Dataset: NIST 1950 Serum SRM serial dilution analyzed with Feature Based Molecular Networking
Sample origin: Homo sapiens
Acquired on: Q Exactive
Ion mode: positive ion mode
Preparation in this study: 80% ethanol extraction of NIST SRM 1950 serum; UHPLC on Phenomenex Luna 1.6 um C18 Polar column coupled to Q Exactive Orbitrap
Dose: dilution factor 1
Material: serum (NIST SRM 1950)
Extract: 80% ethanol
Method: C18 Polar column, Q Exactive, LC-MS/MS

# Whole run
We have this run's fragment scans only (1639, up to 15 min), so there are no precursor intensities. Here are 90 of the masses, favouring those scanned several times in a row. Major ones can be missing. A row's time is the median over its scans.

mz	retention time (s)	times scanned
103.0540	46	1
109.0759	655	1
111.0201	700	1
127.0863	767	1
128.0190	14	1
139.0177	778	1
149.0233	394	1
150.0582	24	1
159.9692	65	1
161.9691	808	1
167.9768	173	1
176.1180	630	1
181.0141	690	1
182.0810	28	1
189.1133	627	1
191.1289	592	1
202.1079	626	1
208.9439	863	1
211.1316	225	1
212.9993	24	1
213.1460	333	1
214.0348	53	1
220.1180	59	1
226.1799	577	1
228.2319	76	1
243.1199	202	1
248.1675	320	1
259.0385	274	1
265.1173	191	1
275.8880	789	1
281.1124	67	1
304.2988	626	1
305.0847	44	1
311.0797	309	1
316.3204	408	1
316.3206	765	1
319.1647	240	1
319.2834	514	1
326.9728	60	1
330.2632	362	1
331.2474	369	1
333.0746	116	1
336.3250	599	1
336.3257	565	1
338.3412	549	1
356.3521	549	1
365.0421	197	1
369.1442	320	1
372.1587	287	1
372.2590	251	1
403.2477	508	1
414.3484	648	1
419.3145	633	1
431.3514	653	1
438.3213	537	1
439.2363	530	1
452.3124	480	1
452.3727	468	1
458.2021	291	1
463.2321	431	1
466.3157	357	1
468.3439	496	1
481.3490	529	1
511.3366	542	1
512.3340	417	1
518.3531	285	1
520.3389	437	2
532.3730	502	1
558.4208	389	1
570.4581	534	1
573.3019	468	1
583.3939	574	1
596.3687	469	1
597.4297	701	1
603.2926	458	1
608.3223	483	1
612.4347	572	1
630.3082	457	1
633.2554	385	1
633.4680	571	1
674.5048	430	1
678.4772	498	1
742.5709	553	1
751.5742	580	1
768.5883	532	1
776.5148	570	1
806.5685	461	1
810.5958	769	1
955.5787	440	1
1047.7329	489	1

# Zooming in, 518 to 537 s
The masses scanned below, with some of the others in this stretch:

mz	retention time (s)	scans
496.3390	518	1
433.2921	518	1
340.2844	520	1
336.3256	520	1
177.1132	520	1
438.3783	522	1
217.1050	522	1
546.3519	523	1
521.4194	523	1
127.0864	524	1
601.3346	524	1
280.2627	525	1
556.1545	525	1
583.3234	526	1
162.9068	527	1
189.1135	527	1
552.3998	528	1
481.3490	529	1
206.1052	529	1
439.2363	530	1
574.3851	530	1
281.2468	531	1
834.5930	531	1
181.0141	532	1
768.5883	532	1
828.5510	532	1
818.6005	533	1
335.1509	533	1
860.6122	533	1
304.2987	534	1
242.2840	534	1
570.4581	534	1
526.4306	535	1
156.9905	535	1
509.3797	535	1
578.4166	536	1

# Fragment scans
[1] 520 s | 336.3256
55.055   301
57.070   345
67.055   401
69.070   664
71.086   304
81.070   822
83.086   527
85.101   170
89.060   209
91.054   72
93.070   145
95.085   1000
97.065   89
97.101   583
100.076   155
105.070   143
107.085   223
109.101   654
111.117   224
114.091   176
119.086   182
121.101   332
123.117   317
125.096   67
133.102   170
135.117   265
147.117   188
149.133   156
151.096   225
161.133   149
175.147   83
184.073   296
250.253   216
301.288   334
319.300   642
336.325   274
Tentatively the lipid FA 22:2 amide (C22H41NO, [M+H]+). (p = 0.91).
Fragment ions: 55.055 C4H7+; 57.070 C4H9+; 67.055 C5H7+; 69.070 C5H9+; 71.086 C5H11+; 81.070 C6H9+; 83.086 C6H11+; 85.101 C6H13+; 91.054 C7H7+; 93.070 C7H9+; 95.085 C7H11+; 97.065 C6H9O+; 97.101 C7H13+; 100.076 C5H10NO+; 105.070 C8H9+; 107.085 C8H11+; 109.101 C8H13+; 111.117 C8H15+; 114.091 C6H12NO+; 119.086 C9H11+; 121.101 C9H13+; 123.117 C9H15+; 125.096 C8H13O+; 133.102 C10H13+; 135.117 C10H15+; 147.117 C11H15+; 149.133 C11H17+ (loss of C11H25NO); 161.133 C12H17+; 175.147 C13H19+; 250.253 C17H32N+ (loss of C5H10O); 301.288 C22H37+ (loss of H2O + NH3); 319.300 C22H39O+ (loss of NH3); 336.325 C22H42NO+ (precursor)

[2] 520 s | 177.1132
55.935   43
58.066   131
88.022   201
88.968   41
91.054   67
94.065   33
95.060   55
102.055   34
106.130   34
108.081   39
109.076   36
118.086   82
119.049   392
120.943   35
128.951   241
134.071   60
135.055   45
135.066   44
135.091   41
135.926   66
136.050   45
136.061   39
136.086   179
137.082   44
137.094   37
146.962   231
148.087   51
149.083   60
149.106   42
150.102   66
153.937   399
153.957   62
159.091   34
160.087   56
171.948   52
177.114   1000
Composition C9H13N4+; not identified further. Another ion of the same compound would help confirm this.

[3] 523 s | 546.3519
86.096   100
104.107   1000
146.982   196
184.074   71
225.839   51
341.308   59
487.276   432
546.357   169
Ion C26H54NNaO7P+, likely [M+Na]+ of C26H54NO7P; structure open. (p = 0.97).
Fragment ions: 86.096 C5H12N+; 104.107 C5H14NO+; 146.982 C2H5NaO4P+; 546.357 C26H54NNaO7P+ (precursor)

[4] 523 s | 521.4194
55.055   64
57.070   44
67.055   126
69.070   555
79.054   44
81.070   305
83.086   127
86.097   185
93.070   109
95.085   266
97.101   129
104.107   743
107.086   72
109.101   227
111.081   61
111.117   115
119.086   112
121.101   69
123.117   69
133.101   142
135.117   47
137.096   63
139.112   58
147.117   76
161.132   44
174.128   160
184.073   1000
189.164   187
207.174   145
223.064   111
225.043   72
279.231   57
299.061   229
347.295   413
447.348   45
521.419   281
Low-mass fragments fit 174.128 C12H16N+, 147.117 C11H15+, 139.112 C9H15O+, 133.101 C10H13+, 123.117 C9H15+, 121.101 C9H13+, 119.086 C9H11+, 111.117 C8H15+, 111.081 C7H11O+, 109.101 C8H13+, 107.086 C8H11+, 104.107 C5H14NO+, 97.101 C7H13+, 95.085 C7H11+, 93.070 C7H9+, 86.097 C5H12N+, 83.086 C6H11+, 81.070 C6H9+, 69.070 C5H9+, 67.055 C5H7+, 55.055 C4H7+. No formula scored well. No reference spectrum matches.

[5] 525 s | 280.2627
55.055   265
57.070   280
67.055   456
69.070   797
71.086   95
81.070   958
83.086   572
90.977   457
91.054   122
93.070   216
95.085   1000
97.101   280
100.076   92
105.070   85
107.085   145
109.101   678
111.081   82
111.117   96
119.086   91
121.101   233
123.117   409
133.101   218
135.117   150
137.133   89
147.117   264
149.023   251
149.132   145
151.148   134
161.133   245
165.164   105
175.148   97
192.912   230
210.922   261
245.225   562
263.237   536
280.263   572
Composition C18H34NO+; not identified further. (p = 1.00).
Fragment ions: 55.055 C4H7+; 57.070 C4H9+; 67.055 C5H7+; 69.070 C5H9+; 71.086 C5H11+; 81.070 C6H9+ (loss of C12H25NO); 83.086 C6H11+ (loss of C12H23NO); 91.054 C7H7+; 93.070 C7H9+ (loss of C11H25NO); 95.085 C7H11+ (loss of C11H23NO); 97.101 C7H13+ (loss of C11H21NO); 100.076 C5H10NO+ (loss of C13H24); 105.070 C8H9+; 107.085 C8H11+ (loss of C10H23NO); 109.101 C8H13+ (loss of C10H21NO); 111.081 C7H11O+ (loss of C11H23N); 111.117 C8H15+ (loss of C10H19NO); 119.086 C9H11+; 121.101 C9H13+ (loss of C9H21NO); 123.117 C9H15+ (loss of C9H19NO); 133.101 C10H13+; 135.117 C10H15+ (loss of C8H19NO); 137.133 C10H17+ (loss of C8H17NO); 147.117 C11H15+; 149.132 C11H17+ (loss of C7H17NO); 151.148 C11H19+ (loss of C7H15NO); 165.164 C12H21+ (loss of C6H13NO); 263.237 C18H31O+ (loss of NH3); 280.263 C18H34NO+ (precursor)

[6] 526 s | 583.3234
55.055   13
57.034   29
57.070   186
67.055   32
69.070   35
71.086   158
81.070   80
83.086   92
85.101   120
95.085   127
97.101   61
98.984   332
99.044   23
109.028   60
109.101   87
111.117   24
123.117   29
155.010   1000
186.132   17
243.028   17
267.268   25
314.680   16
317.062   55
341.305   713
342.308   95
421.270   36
Probably LPI 18:0, C27H53O12P, as [M+H-H2O]+. (p = 0.84).
Fragment ions: 57.070 C4H9+; 71.086 C5H11+; 81.070 C6H9+; 83.086 C6H11+; 85.101 C6H13+; 95.085 C7H11+; 97.101 C7H13+; 98.984 H4O4P+; 109.028 C6H5O2+; 109.101 C8H13+; 155.010 C3H8O5P+; 317.062 C9H18O10P+; 341.305 C21H41O3+

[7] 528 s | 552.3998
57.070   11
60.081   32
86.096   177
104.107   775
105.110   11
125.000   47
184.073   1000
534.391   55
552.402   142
[M+H]+ of LPC 20:0, C28H58NO7P (rule-based lipid annotation).
Fragment ions: 86.096 C5H12N+; 104.107 C5H14NO+; 125.000 C2H6O4P+; 184.073 C5H15NO4P+; 534.391 C28H57NO6P+ (loss of H2O); 552.402 C28H59NO7P+ (precursor)

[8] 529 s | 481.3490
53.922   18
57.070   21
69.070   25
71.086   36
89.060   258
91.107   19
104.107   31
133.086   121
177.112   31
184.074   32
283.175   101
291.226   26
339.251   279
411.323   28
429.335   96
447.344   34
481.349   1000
Low-mass fragments fit 133.086 C6H13O3+, 104.107 C5H14NO+, 89.060 C4H9O2+, 71.086 C5H11+, 69.070 C5H9+, 57.070 C4H9+. No formula scored well. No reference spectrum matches.

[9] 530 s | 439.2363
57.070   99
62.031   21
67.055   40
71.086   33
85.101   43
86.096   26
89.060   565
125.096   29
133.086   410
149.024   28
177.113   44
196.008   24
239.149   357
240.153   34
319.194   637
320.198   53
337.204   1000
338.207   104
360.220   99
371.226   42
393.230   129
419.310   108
Precursor loses CH2O2 to 393.230. Low-mass fragments fit 133.086 C6H13O3+, 89.060 C4H9O2+, 57.070 C4H9+. No formula scored well. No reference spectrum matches.

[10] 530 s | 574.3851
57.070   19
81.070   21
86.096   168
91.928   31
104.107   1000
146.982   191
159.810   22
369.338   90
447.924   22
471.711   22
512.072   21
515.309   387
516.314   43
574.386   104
Ion C28H58NNaO7P+, likely [M+Na]+ of C28H58NO7P; structure open. (p = 0.99).
Fragment ions: 86.096 C5H12N+; 104.107 C5H14NO+; 146.982 C2H5NaO4P+; 515.309 C25H49NaO7P+ (loss of C3H9N); 574.386 C28H58NNaO7P+ (precursor)

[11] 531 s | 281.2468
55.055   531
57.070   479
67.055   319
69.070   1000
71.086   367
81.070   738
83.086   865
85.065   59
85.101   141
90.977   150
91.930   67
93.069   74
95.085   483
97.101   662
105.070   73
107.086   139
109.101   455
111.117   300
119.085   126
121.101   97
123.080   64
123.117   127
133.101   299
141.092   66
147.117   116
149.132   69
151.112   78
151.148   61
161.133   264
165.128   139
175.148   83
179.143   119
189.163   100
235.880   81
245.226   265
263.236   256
Composition C18H33O2+; not identified further. (p = 1.00).
Fragment ions: 55.055 C4H7+; 57.070 C4H9+; 67.055 C5H7+; 69.070 C5H9+; 71.086 C5H11+; 81.070 C6H9+; 83.086 C6H11+ (loss of C12H22O2); 85.065 C5H9O+ (loss of C13H24O); 85.101 C6H13+ (loss of C12H20O2); 93.069 C7H9+ (loss of C11H24O2); 95.085 C7H11+ (loss of C11H22O2); 97.101 C7H13+ (loss of C11H20O2); 105.070 C8H9+; 107.086 C8H11+ (loss of C10H22O2); 109.101 C8H13+ (loss of C10H20O2); 111.117 C8H15+ (loss of C10H18O2); 119.085 C9H11+; 121.101 C9H13+ (loss of C9H20O2); 123.080 C8H11O+ (loss of C10H22O); 123.117 C9H15+ (loss of C9H18O2); 133.101 C10H13+; 141.092 C8H13O2+ (loss of C10H20); 147.117 C11H15+; 149.132 C11H17+ (loss of C7H16O2); 151.112 C10H15O+ (loss of C8H18O); 151.148 C11H19+ (loss of C7H14O2); 165.128 C11H17O+ (loss of C7H16O); 179.143 C12H19O+ (loss of C6H14O); 245.226 C18H29+ (loss of 2 H2O); 263.236 C18H31O+ (loss of H2O)

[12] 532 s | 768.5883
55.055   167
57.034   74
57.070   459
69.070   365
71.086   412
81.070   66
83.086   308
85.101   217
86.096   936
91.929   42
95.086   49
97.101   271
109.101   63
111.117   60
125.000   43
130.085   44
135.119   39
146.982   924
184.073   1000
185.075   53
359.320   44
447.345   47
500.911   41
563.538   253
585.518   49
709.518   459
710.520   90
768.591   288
Best ion formula, uncertain: C42H84NNaO7P+. (p = 0.85).
Fragment ions: 55.055 C4H7+; 57.034 C3H5O+; 57.070 C4H9+; 69.070 C5H9+; 71.086 C5H11+; 81.070 C6H9+; 83.086 C6H11+; 85.101 C6H13+; 86.096 C5H12N+; 95.086 C7H11+; 97.101 C7H13+; 109.101 C8H13+; 111.117 C8H15+; 146.982 C2H5NaO4P+; 447.345 C26H48NaO4+; 768.591 C42H84NNaO7P+ (precursor)

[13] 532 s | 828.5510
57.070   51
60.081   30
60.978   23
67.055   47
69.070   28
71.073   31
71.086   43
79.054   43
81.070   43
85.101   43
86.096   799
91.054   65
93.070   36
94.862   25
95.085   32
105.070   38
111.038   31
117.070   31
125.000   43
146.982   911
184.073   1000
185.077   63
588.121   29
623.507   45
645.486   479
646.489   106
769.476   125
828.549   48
Best ion formula, uncertain: C46H80NNaO8P+. (p = 0.85). Likely class: Glycerophospholipids.
Fragment ions: 57.070 C4H9+; 67.055 C5H7+; 71.086 C5H11+; 79.054 C6H7+; 81.070 C6H9+; 85.101 C6H13+; 86.096 C5H12N+; 91.054 C7H7+; 146.982 C2H5NaO4P+; 769.476 C43H71NaO8P+ (loss of C3H9N); 828.549 C46H80NNaO8P+ (precursor)

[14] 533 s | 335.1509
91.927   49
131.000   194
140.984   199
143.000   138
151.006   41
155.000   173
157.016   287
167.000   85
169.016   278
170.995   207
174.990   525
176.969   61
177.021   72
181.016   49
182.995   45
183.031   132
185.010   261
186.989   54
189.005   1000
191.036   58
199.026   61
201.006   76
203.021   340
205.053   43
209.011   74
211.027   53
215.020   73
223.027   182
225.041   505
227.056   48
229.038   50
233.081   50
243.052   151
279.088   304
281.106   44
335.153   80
Likely nickel adduct ion: NiC16H27N3O+. (p = 0.84)

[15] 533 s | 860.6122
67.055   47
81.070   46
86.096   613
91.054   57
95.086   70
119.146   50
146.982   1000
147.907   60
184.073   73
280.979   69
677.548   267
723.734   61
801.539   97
Best ion formula, uncertain: C48H88NNaO8P+. (p = 0.61).
Fragment ions: 67.055 C5H7+; 81.070 C6H9+; 86.096 C5H12N+; 91.054 C7H7+; 95.086 C7H11+; 146.982 C2H5NaO4P+; 801.539 C45H79NaO8P+ (loss of C3H9N)

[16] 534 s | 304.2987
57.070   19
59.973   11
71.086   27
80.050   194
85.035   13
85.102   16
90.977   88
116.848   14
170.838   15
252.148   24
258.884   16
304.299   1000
[M]+ of C21H38N: Cetylpyridinium, CCCCCCCCCCCCCCCC[n+]1ccccc1, or an isomer much like it. (p = 0.91).
Fragment ions: 57.070 C4H9+; 71.086 C5H11+; 80.050 C5H6N+; 85.102 C6H13+; 304.299 C21H38N+ (precursor)

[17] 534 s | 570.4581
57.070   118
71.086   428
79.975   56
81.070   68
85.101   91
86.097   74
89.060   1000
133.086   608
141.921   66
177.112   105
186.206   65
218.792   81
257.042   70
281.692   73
Ion C29H64NO9+, likely [M+NH4]+ of C29H60O9; structure open. (p = 0.89). Likely class: Organooxygen compounds.
Fragment ions: 57.070 C4H9+; 71.086 C5H11+; 81.070 C6H9+; 85.101 C6H13+; 89.060 C4H9O2+; 133.086 C6H13O3+; 177.112 C8H17O4+
Structure candidates for C29H60O9 [M+NH4]+, most likely first: CCCCCCCCCCCCCOCCOCCOCCOCCOCCOCCOCCOCCO 23%; CCCCCCCCCCCC(C)OCCOCCOCCOCCOCCOCCOCCOCCO 10%; CCCCCCCCCCOCCOCCOCCOCCOCCOCCOCCOCCOC(C)C 5%; CC(C)CCCCCCCCCCOCCOCCOCCOCCOCCOCCOCCOCCO 3%; something else 59%

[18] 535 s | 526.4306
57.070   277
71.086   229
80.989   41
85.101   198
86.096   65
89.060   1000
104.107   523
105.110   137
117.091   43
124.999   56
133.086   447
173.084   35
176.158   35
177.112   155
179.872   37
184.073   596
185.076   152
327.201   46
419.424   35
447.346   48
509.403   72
Low-mass fragments fit 133.086 C6H13O3+, 104.107 C5H14NO+, 89.060 C4H9O2+, 86.096 C5H12N+, 85.101 C6H13+, 71.086 C5H11+, 57.070 C4H9+. No formula scored well. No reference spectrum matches.

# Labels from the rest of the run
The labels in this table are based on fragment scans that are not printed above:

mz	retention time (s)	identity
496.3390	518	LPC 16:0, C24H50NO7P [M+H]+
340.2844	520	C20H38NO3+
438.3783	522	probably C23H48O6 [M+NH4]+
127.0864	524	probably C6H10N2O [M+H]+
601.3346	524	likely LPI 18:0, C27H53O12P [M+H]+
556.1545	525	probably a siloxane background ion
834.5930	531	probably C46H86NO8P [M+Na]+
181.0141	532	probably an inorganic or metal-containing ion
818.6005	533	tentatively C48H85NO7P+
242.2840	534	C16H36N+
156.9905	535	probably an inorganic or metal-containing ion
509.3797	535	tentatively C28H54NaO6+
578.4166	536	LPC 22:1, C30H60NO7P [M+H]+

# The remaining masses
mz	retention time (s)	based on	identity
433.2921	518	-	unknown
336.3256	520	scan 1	tentatively FA 22:2 amide, C22H41NO [M+H]+, usually a lab contaminant
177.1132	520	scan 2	probably C9H13N4+
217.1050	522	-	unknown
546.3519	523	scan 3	probably C26H54NO7P [M+Na]+
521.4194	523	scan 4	unknown
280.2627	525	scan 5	C18H34NO+
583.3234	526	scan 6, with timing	probably [M+H-H2O]+ of the molecule that gives 601.3346 (likely LPI 18:0)
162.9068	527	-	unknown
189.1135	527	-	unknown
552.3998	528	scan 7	LPC 20:0, C28H58NO7P [M+H]+
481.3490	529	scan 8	unknown
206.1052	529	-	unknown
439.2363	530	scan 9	unknown
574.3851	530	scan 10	probably C28H58NO7P [M+Na]+
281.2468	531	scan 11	C18H33O2+
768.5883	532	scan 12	tentatively C42H84NNaO7P+
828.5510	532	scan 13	tentatively C46H80NNaO8P+
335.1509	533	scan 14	probably a nickel adduct ion
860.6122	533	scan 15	tentatively C48H88NNaO8P+
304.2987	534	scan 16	Cetylpyridinium or an isomer, C21H38N [M]+, usually a lab contaminant
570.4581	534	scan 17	probably C29H60O9 [M+NH4]+
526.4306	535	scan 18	unknown

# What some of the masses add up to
- At 524 s, 2 masses probably come from one molecule, likely LPI 18:0 (C27H53O12P): 601.3346 [M+H]+ and 583.3234 [M+H-H2O]+.